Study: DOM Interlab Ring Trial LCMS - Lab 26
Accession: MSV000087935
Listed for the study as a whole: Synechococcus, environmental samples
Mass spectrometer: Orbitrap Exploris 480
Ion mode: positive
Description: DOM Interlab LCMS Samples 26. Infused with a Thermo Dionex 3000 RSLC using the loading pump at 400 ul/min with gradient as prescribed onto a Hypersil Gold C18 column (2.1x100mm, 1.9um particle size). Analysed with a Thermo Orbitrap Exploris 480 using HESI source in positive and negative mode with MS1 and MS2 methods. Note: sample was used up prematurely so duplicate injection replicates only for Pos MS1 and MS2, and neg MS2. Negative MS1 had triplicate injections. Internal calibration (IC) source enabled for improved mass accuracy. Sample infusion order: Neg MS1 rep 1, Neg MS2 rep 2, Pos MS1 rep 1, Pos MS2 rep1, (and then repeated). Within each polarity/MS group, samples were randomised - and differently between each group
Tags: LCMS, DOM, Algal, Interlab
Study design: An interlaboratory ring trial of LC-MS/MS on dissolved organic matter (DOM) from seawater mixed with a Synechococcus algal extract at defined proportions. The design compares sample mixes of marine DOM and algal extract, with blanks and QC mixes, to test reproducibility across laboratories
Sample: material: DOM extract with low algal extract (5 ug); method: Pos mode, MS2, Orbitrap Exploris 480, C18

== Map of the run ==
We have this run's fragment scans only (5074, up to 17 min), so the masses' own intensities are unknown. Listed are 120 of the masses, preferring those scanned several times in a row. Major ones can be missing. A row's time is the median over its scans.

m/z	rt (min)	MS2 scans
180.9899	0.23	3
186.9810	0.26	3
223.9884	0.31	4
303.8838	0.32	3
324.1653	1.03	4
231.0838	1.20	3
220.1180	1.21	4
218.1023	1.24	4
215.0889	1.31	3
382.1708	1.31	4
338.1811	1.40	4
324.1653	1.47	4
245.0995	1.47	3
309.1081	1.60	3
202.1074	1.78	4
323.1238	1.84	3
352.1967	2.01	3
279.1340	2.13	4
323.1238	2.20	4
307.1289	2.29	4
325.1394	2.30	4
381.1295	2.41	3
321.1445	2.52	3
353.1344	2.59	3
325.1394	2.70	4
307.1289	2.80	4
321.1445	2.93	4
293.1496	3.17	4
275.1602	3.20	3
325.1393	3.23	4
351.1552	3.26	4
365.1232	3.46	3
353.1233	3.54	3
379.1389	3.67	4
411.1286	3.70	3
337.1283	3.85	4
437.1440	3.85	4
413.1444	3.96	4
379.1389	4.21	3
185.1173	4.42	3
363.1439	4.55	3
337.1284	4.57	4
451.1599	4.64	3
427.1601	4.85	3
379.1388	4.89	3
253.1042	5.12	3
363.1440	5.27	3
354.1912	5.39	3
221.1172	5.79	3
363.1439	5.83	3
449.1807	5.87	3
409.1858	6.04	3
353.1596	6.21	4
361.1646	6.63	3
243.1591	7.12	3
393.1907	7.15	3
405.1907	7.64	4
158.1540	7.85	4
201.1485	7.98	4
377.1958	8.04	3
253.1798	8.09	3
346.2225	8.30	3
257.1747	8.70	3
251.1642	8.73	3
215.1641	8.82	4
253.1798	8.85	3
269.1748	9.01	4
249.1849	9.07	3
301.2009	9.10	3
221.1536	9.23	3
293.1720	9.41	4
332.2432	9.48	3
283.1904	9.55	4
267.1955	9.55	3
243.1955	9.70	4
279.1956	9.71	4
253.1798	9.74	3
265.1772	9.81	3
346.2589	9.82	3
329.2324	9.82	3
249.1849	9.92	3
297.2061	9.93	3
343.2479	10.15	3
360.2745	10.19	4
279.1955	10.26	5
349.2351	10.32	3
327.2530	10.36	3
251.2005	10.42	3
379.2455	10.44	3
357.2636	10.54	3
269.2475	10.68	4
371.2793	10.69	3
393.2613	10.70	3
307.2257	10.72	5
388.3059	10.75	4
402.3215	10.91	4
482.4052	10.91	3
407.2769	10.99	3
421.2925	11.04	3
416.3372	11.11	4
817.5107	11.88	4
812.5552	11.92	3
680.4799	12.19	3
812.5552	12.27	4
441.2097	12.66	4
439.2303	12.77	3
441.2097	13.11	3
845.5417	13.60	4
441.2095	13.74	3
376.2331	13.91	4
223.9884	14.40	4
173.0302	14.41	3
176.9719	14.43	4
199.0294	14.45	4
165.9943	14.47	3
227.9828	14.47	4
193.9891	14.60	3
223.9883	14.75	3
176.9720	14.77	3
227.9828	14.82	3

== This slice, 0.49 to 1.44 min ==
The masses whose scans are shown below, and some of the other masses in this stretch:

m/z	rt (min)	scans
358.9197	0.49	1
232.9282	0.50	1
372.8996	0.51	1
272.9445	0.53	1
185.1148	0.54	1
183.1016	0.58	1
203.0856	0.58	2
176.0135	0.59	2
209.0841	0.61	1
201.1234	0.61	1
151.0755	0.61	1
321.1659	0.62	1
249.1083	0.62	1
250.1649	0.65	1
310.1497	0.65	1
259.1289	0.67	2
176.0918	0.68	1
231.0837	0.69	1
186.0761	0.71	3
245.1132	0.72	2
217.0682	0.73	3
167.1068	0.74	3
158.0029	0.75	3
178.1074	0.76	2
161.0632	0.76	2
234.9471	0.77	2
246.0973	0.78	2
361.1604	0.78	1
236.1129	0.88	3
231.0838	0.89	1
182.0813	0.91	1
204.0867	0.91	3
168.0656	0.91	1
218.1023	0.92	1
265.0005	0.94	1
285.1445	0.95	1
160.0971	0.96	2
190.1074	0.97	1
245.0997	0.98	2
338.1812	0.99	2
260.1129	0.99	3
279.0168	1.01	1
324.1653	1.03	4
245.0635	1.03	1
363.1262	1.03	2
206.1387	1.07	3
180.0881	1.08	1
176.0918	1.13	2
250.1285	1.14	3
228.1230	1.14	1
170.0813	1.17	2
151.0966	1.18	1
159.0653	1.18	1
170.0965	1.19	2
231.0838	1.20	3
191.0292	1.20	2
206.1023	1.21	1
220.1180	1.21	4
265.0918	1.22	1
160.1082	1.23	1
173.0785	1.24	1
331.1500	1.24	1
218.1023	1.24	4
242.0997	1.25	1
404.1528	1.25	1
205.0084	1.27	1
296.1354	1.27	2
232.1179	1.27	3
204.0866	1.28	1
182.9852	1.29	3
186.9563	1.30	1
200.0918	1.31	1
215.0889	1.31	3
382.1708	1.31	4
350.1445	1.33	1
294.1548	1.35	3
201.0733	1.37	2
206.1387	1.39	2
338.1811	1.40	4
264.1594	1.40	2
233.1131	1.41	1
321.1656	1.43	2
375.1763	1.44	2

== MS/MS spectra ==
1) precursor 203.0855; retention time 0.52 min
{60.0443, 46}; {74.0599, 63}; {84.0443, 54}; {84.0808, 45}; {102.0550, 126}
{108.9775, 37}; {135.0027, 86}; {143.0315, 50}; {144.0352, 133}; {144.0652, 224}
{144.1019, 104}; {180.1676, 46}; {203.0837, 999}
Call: Low-mass fragments fit 144.1019 C7H14NO2+, 102.0550 C4H8NO2+, 84.0808 C5H10N+, 84.0443 C4H6NO+, 74.0599 C3H8NO+, 60.0443 C2H6NO+. No formula scored well. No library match.

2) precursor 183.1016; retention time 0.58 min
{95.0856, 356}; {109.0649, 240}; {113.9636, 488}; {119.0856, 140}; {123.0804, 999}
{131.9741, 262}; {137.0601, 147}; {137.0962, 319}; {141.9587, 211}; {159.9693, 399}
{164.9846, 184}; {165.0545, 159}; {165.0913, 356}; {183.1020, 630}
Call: Ion C10H15O3+, likely [M+H]+ of C10H14O3; structure open. This scan alone may not settle the call. Confidence 0.76.
Annotated peaks:
  95.0856 = C7H11+ (loss of C3H4O3)
  109.0649 = C7H9O+ (loss of C3H6O2)
  119.0856 = C9H11+ (loss of CH2O2 + H2O)
  137.0601 = C8H9O2+ (loss of C2H6O)
  137.0962 = C9H13O+ (loss of CH2O2)
  165.0913 = C10H13O2+ (loss of H2O)
  183.1020 = precursor

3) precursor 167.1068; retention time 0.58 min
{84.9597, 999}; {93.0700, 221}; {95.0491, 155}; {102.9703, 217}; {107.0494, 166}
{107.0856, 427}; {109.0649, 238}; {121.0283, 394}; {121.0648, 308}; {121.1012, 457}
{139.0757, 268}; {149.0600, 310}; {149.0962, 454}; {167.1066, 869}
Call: The ion is C10H15O2+. Confidence 1.00.
Annotated peaks:
  93.0700 = C7H9+ (loss of C3H6O2)
  95.0491 = C6H7O+ (loss of C4H8O)
  107.0494 = C7H7O+ (loss of C3H8O)
  107.0856 = C8H11+ (loss of C2H4O2)
  109.0649 = C7H9O+ (loss of C3H6O)
  121.0648 = C8H9O+ (loss of C2H6O)
  121.1012 = C9H13+ (loss of CH2O2)
  139.0757 = C8H11O2+ (loss of C2H4)
  149.0962 = C10H13O+ (loss of H2O)
  167.1066 = precursor

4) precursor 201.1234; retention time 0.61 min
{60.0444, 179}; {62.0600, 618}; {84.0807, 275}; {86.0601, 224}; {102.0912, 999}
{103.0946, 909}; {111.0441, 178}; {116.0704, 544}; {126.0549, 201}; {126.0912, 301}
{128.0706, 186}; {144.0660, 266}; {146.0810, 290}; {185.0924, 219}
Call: Ion C9H17N2O3+, likely [M+H]+ of C9H16N2O3; structure open. Confidence 0.71.
Annotated peaks:
  60.0444 = C2H6NO+
  62.0600 = C2H8NO+
  84.0807 = C5H10N+
  86.0601 = C4H8NO+
  102.0912 = C5H12NO+ (loss of C4H5NO2)
  111.0441 = C6H7O2+ (loss of C3H10N2O)
  116.0704 = C5H10NO2+ (loss of C4H7NO)
  126.0549 = C6H8NO2+ (loss of C3H9NO)
  126.0912 = C7H12NO+ (loss of C2H5NO2)
  128.0706 = C6H10NO2+ (loss of C3H7NO)
  144.0660 = C6H10NO3+ (loss of C3H7N)
  146.0810 = C6H12NO3+ (loss of C3H5N)
  185.0924 = C8H13N2O3+ (loss of CH4)

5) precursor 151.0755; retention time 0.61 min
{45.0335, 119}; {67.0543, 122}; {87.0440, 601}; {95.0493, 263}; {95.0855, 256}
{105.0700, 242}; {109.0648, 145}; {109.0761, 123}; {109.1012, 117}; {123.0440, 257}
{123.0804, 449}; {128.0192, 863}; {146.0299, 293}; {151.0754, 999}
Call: The ion is C9H11O2+. Confidence 1.00.
Annotated peaks:
  45.0335 = C2H5O+
  67.0543 = C5H7+ (loss of C4H4O2)
  87.0440 = C4H7O2+ (loss of C5H4)
  95.0493 = C6H7O+ (loss of C3H4O)
  95.0855 = C7H11+ (loss of C2O2)
  105.0700 = C8H9+ (loss of CH2O2)
  109.0648 = C7H9O+ (loss of C2H2O)
  123.0440 = C7H7O2+ (loss of C2H4)
  151.0754 = precursor

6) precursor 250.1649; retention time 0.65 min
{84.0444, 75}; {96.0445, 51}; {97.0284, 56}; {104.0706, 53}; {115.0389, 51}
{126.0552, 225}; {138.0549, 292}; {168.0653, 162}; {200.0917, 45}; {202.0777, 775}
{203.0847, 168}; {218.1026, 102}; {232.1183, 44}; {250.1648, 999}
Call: Low-mass fragments fit 104.0706 C4H10NO2+. No formula scored well. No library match.

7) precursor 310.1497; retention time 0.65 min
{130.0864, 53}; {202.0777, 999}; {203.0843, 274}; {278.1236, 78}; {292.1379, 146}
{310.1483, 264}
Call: Mass differences fit H2O to 292.1379. Low-mass fragments fit 130.0864 C6H12NO2+. No formula scored well. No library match.

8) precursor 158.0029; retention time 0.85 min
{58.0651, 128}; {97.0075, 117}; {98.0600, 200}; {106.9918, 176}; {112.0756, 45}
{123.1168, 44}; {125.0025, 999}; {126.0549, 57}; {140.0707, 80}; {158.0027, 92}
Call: No formula scored well. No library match.

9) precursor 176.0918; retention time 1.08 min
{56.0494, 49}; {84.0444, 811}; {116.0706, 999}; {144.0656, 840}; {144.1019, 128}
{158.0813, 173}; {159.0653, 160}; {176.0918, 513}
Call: Tentatively dimethyl 2-aminopentanedioate, COC(=O)CCC(N)C(=O)OC (C7H13NO4, [M+H]+). Confidence 0.70. Likely class: Carboxylic acids and derivatives.
Annotated peaks:
  56.0494 = C3H6N+
  84.0444 = C4H6NO+ (loss of C3H8O3)
  116.0706 = C5H10NO2+ (loss of C2H4O2)
  144.0656 = C6H10NO3+ (loss of CH4O)
  158.0813 = C7H12NO3+ (loss of H2O)
  159.0653 = C7H11O4+ (loss of NH3)
  176.0918 = precursor
Possible structures for C7H13NO4 [M+H]+ (probability):
  70% dimethyl 2-aminopentanedioate, COC(=O)CCC(N)C(=O)OC
  30% none of these

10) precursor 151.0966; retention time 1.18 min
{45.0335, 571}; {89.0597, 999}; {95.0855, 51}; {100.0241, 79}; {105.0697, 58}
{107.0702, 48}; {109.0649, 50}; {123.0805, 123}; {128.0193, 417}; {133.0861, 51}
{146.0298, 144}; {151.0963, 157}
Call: [M+H]+ of C6H14O4, probably Triethylene glycol, OCCOCCOCCO. Confidence 0.76. Likely class: Organooxygen compounds.
Annotated peaks:
  45.0335 = C2H5O+
  89.0597 = C4H9O2+ (loss of C2H6O2)
  107.0702 = C4H11O3+ (loss of C2H4O)
  133.0861 = C6H13O3+ (loss of H2O)
  151.0963 = precursor
Possible structures for C6H14O4 [M+H]+ (probability):
  76% Triethylene glycol, OCCOCCOCCO
  24% none of these

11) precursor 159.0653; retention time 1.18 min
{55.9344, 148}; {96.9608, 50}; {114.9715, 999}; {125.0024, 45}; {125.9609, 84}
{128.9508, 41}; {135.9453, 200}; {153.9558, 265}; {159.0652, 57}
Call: Elutes with scan 9, and together they fit one molecule, C7H13NO4, as [M+H]+ there and [M+H-NH3]+ here. So this ion is probably C7H11O4+.

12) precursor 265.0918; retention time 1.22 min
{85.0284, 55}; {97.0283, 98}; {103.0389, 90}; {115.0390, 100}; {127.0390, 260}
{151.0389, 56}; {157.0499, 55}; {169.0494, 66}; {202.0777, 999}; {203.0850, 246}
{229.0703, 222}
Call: Mass differences fit 2 H2O to 229.0703. Low-mass fragments fit 157.0499 C7H9O4+, 127.0390 C6H7O3+, 115.0390 C5H7O3+, 103.0389 C4H7O3+, 97.0283 C5H5O2+, 85.0284 C4H5O2+. No formula scored well. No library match.

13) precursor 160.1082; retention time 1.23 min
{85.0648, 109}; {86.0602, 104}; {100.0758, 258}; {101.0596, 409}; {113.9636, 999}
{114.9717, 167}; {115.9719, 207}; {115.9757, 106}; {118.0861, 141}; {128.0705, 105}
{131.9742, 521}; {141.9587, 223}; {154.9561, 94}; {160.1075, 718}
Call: Best ion formula, uncertain: C6H14N3O2+. The call may need more than this one scan.

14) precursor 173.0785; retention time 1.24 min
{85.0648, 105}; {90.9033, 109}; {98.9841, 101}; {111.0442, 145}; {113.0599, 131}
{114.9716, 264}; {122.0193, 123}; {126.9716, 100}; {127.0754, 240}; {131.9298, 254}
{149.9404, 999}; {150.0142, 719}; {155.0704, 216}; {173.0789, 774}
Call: Elutes with scan 10, and together they fit one molecule, C6H14O4, as [M+H]+ there and [M+Na]+ here. The ion is then C6H14NaO4+.

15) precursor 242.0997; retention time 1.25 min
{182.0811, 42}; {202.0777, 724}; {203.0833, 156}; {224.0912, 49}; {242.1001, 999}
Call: The ion is C9H17NNaO5+. Another ion of the same compound would help confirm this.

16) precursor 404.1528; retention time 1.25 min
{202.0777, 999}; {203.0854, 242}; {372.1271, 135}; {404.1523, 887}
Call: Mass differences fit CH4O to 372.1271. Ranked ion formulas (unconfirmed): C21H26NO5S+ 0.51. Top candidate: [M+H]+ of C21H25NO5S. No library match.

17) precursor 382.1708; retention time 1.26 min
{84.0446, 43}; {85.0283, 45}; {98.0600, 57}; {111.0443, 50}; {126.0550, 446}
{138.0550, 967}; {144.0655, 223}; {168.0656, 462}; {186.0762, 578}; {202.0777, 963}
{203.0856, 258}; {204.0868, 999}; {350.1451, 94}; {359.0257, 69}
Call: Best ion formula, uncertain: C15H28NO10+. Confidence 0.61.
Annotated peaks:
  84.0446 = C4H6NO+
  85.0283 = C4H5O2+
  98.0600 = C5H8NO+
  111.0443 = C6H7O2+
  126.0550 = C6H8NO2+
  138.0550 = C7H8NO2+
  144.0655 = C6H10NO3+
  168.0656 = C8H10NO3+
  186.0762 = C8H12NO4+
  204.0868 = C8H14NO5+
  350.1451 = C14H24NO9+ (loss of CH4O)
Possible structures for C15H27NO10 [M+H]+ (probability):
  26% alpha-Fucp-(1->3)-GlcpNAcOMe, COC1OC(CO)C(O)C(OC2OC(C)C(O)C(O)C2O)C1NC(C)=O
  6% COC1OC(CO)C(OC2OC(C)C(O)C(O)C2O)C(O)C1NC(C)=O
  4% COC1OC(COC2OC(C)C(O)C(O)C2O)C(O)C(O)C1NC(C)=O
  64% none of these

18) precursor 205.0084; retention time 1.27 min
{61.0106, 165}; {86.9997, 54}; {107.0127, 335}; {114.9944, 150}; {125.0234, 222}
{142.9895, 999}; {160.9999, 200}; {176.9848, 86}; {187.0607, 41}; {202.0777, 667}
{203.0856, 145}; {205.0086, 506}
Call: Likely calcium adduct ion: CaC5H11NO3S+. Confidence 0.60.

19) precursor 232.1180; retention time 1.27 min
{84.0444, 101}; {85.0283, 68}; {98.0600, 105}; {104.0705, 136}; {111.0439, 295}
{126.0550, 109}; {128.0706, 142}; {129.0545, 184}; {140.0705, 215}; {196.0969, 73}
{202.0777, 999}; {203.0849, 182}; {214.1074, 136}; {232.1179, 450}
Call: Best ion formula, uncertain: C10H18NO5+. Confidence 0.89.
Annotated peaks:
  84.0444 = C4H6NO+
  85.0283 = C4H5O2+
  98.0600 = C5H8NO+
  104.0705 = C4H10NO2+
  111.0439 = C6H7O2+
  126.0550 = C6H8NO2+
  128.0706 = C6H10NO2+
  129.0545 = C6H9O3+
  140.0705 = C7H10NO2+ (loss of C3H8O3)
  196.0969 = C10H14NO3+ (loss of 2 H2O)
  214.1074 = C10H16NO4+ (loss of H2O)
  232.1179 = precursor

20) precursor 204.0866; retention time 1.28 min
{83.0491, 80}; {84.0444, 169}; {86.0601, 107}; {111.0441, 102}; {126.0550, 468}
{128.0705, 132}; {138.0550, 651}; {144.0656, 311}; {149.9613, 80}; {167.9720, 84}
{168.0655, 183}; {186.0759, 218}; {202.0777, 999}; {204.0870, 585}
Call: The ion is C8H14NO5+. Confidence 1.00.
Annotated peaks:
  83.0491 = C5H7O+
  84.0444 = C4H6NO+
  86.0601 = C4H8NO+
  111.0441 = C6H7O2+ (loss of C2H7NO3)
  126.0550 = C6H8NO2+ (loss of C2H6O3)
  128.0705 = C6H10NO2+ (loss of C2H4O3)
  138.0550 = C7H8NO2+
  144.0656 = C6H10NO3+ (loss of C2H4O2)
  168.0655 = C8H10NO3+ (loss of 2 H2O)
  186.0759 = C8H12NO4+ (loss of H2O)
  204.0870 = precursor

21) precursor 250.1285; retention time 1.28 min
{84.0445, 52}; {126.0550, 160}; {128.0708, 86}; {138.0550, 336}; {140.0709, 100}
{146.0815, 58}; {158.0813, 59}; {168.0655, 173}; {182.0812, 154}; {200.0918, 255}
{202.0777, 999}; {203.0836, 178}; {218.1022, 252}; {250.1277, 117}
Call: Ion C10H20NO6+, likely [M+H]+ of C10H19NO6; structure open. Confidence 0.94. Likely class: Organooxygen compounds.
Annotated peaks:
  84.0445 = C4H6NO+
  126.0550 = C6H8NO2+
  128.0708 = C6H10NO2+
  138.0550 = C7H8NO2+
  140.0709 = C7H10NO2+
  146.0815 = C6H12NO3+
  158.0813 = C7H12NO3+ (loss of C3H8O3)
  168.0655 = C8H10NO3+
  182.0812 = C9H12NO3+
  200.0918 = C9H14NO4+
  218.1022 = C9H16NO5+ (loss of CH4O)
  250.1277 = precursor
Possible structures for C10H19NO6 [M+H]+ (probability):
  20% COC1OC(CO)C(O)C(OC)C1NC(C)=O
  9% COCC1OC(OC)C(NC(C)=O)C(O)C1O
  6% COC1OC(CO)C(OC)C(O)C1NC(C)=O
  65% none of these

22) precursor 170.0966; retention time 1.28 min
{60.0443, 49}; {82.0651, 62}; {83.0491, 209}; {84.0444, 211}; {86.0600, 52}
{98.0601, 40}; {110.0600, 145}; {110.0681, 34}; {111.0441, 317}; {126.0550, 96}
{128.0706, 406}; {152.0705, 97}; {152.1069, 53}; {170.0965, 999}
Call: Best ion formula, uncertain: C12H12N+.

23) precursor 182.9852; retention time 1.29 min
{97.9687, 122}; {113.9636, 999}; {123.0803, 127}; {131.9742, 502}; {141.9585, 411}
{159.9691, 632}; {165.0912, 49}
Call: Reads as inorganic or metal-containing ion. Confidence 0.80.

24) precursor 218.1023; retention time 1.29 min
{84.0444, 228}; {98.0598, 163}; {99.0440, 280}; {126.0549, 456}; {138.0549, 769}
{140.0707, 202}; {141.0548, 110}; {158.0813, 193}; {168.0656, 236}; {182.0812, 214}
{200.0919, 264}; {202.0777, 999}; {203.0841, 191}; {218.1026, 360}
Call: The ion is C9H16NO5+. May be an in-source fragment. Confidence 1.00.
Annotated peaks:
  84.0444 = C4H6NO+
  98.0598 = C5H8NO+
  99.0440 = C5H7O2+
  126.0549 = C6H8NO2+ (loss of C3H8O3)
  138.0549 = C7H8NO2+
  140.0707 = C7H10NO2+ (loss of C2H6O3)
  141.0548 = C7H9O3+ (loss of C2H7NO2)
  158.0813 = C7H12NO3+ (loss of C2H4O2)
  168.0656 = C8H10NO3+
  182.0812 = C9H12NO3+ (loss of 2 H2O)
  200.0919 = C9H14NO4+ (loss of H2O)
  218.1026 = precursor

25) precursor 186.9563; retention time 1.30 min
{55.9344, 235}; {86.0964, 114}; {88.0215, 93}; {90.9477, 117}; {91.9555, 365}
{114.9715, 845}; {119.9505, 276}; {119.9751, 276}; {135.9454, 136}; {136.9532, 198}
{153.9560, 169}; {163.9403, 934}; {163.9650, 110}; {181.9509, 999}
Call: Reads as inorganic or metal-containing ion. Confidence 0.80.

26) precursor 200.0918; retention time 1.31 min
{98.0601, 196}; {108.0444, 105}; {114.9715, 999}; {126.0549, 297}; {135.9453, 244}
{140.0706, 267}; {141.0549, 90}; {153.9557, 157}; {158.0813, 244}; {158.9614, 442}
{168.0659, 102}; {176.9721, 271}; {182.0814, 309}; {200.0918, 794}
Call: The ion is C9H14NO4+. May be an in-source fragment.

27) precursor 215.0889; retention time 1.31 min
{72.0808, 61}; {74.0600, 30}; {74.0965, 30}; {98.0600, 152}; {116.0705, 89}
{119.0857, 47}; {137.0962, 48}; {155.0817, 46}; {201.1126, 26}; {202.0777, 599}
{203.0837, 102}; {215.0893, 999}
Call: Best ion formula, uncertain: C8H16NaO5+. The call may need more than this one scan.

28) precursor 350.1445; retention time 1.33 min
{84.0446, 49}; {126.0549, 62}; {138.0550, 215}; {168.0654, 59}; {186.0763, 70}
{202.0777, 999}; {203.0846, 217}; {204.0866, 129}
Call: Best ion formula, uncertain: C14H24NO9+. Some main peaks are unassigned, so the spectrum may be mixed.

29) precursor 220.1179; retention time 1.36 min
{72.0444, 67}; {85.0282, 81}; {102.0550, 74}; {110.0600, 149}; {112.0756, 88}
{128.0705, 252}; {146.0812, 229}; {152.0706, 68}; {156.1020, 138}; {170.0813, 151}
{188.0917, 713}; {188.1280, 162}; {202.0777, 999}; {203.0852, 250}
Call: The ion is C9H18NO5+. Another ion of the same compound would help confirm this. Confidence 0.95.
Annotated peaks:
  72.0444 = C3H6NO+
  85.0282 = C4H5O2+
  102.0550 = C4H8NO2+
  110.0600 = C6H8NO+
  112.0756 = C6H10NO+
  128.0705 = C6H10NO2+ (loss of C3H8O3)
  146.0812 = C6H12NO3+ (loss of C3H6O2)
  152.0706 = C8H10NO2+
  156.1020 = C8H14NO2+ (loss of CH2O2 + H2O)
  170.0813 = C8H12NO3+
  188.0917 = C8H14NO4+ (loss of CH4O)

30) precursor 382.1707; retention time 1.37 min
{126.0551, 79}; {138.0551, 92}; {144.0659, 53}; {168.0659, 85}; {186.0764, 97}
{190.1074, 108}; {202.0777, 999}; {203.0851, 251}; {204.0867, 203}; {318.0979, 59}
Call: Best ion formula, uncertain: C15H28NO10+. Some main peaks are unassigned, so the spectrum may be mixed.

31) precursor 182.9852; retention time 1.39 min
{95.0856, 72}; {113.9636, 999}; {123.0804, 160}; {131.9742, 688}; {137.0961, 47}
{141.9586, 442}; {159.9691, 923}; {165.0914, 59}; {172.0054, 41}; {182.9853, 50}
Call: Reads as inorganic or metal-containing ion. This scan alone may not settle the call. Confidence 0.78.

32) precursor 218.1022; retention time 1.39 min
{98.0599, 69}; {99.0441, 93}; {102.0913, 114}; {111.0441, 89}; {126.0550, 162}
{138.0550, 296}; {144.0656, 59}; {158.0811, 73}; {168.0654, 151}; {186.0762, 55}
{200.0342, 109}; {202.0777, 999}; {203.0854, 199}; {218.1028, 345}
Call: The ion is C9H16NO5+.

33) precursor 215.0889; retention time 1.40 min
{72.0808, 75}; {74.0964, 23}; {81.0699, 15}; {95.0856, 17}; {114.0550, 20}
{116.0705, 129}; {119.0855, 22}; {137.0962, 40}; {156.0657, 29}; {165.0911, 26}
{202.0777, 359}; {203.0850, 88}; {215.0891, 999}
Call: Best ion formula, uncertain: C8H16NaO5+. The call may need more than this one scan.

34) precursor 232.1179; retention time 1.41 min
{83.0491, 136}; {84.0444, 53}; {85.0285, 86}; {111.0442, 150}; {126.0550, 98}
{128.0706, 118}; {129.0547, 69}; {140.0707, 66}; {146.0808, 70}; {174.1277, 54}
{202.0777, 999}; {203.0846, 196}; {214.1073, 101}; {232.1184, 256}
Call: Best ion formula, uncertain: C10H18NO5+. Some main peaks are unassigned, so the spectrum may be mixed.

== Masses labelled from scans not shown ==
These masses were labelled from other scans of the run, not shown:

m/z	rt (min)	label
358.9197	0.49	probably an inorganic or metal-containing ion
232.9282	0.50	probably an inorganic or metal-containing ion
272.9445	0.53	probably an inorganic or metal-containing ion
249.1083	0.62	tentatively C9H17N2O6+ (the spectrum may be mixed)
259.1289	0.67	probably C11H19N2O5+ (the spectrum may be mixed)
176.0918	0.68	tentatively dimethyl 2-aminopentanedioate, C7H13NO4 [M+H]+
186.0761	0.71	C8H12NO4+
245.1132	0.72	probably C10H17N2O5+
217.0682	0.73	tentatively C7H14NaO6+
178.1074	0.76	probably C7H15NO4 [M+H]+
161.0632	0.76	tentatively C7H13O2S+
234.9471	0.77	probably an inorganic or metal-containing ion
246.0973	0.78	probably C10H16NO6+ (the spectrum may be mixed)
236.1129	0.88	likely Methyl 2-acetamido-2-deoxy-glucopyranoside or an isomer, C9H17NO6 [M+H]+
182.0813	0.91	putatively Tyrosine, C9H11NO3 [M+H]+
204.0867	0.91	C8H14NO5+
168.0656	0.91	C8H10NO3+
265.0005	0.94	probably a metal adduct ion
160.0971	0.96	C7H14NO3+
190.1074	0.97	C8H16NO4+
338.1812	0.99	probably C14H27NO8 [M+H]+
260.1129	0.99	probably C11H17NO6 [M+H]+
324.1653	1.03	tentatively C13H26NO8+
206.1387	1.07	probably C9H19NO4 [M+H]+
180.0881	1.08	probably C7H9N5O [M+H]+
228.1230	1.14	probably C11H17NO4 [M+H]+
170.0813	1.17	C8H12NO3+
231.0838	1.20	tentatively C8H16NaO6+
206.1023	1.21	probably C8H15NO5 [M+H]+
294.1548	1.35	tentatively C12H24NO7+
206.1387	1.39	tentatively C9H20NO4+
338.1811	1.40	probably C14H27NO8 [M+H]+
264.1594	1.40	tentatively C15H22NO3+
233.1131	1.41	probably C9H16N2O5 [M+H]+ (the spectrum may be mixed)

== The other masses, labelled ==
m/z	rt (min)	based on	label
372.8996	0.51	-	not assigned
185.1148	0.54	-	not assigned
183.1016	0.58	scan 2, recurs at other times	probably C10H14O3 [M+H]+ (perhaps background, or a peak's tail)
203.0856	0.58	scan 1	not assigned
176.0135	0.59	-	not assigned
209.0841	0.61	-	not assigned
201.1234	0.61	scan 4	probably C9H16N2O3 [M+H]+
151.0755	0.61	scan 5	C9H11O2+
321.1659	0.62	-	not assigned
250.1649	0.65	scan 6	not assigned
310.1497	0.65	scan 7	not assigned
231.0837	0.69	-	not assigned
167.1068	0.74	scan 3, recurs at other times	C10H15O2+ (perhaps background, or a peak's tail)
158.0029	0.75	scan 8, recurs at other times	not assigned (perhaps background, or a peak's tail)
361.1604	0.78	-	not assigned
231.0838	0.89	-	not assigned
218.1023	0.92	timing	probably [M+H-H2O]+ of the molecule that gives 236.1129 (likely Methyl 2-acetamido-2-deoxy-glucopyranoside or an isomer)
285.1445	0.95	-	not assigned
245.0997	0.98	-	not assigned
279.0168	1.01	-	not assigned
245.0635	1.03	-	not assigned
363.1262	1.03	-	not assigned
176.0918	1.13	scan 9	tentatively dimethyl 2-aminopentanedioate, C7H13NO4 [M+H]+
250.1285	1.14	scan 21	probably C10H19NO6 [M+H]+
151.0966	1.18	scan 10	likely Triethylene glycol, C6H14O4 [M+H]+, usually a lab contaminant
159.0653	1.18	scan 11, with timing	probably [M+H-NH3]+ of the molecule that gives 176.0918 (tentatively dimethyl 2-aminopentanedioate)
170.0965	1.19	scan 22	tentatively C12H12N+
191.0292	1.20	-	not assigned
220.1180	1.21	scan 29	probably C9H18NO5+
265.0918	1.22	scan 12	not assigned
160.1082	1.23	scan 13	tentatively C6H14N3O2+
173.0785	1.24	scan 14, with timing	probably [M+Na]+ of the molecule that gives 151.0966 (likely Triethylene glycol), usually a lab contaminant
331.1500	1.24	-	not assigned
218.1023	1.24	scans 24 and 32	C9H16NO5+
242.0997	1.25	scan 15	probably C9H17NNaO5+
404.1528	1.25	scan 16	not assigned
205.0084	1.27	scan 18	probably a calcium adduct ion
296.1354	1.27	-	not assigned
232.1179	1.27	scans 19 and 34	tentatively C10H18NO5+
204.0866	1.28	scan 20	C8H14NO5+
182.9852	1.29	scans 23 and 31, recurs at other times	probably an inorganic or metal-containing ion (perhaps background, or a peak's tail)
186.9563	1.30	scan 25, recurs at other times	probably an inorganic or metal-containing ion (perhaps background, or a peak's tail)
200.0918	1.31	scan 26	probably C9H14NO4+
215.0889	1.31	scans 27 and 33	tentatively C8H16NaO5+
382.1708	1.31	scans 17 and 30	tentatively C15H28NO10+
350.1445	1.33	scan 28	tentatively C14H24NO9+ (the spectrum may be mixed)
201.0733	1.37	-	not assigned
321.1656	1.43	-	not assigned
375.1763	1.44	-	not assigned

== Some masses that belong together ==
- At 0.88 min, 2 masses probably come from one molecule, likely Methyl 2-acetamido-2-deoxy-glucopyranoside or an isomer (C9H17NO6): 236.1129 [M+H]+ and 218.1023 [M+H-H2O]+.
- At 1.13 min, 2 masses probably come from one molecule, tentatively dimethyl 2-aminopentanedioate (C7H13NO4): 176.0918 [M+H]+ and 159.0653 [M+H-NH3]+.
- At 1.18 min, 2 masses probably come from one molecule, likely Triethylene glycol (C6H14O4), usually a lab contaminant: 151.0966 [M+H]+ and 173.0785 [M+Na]+.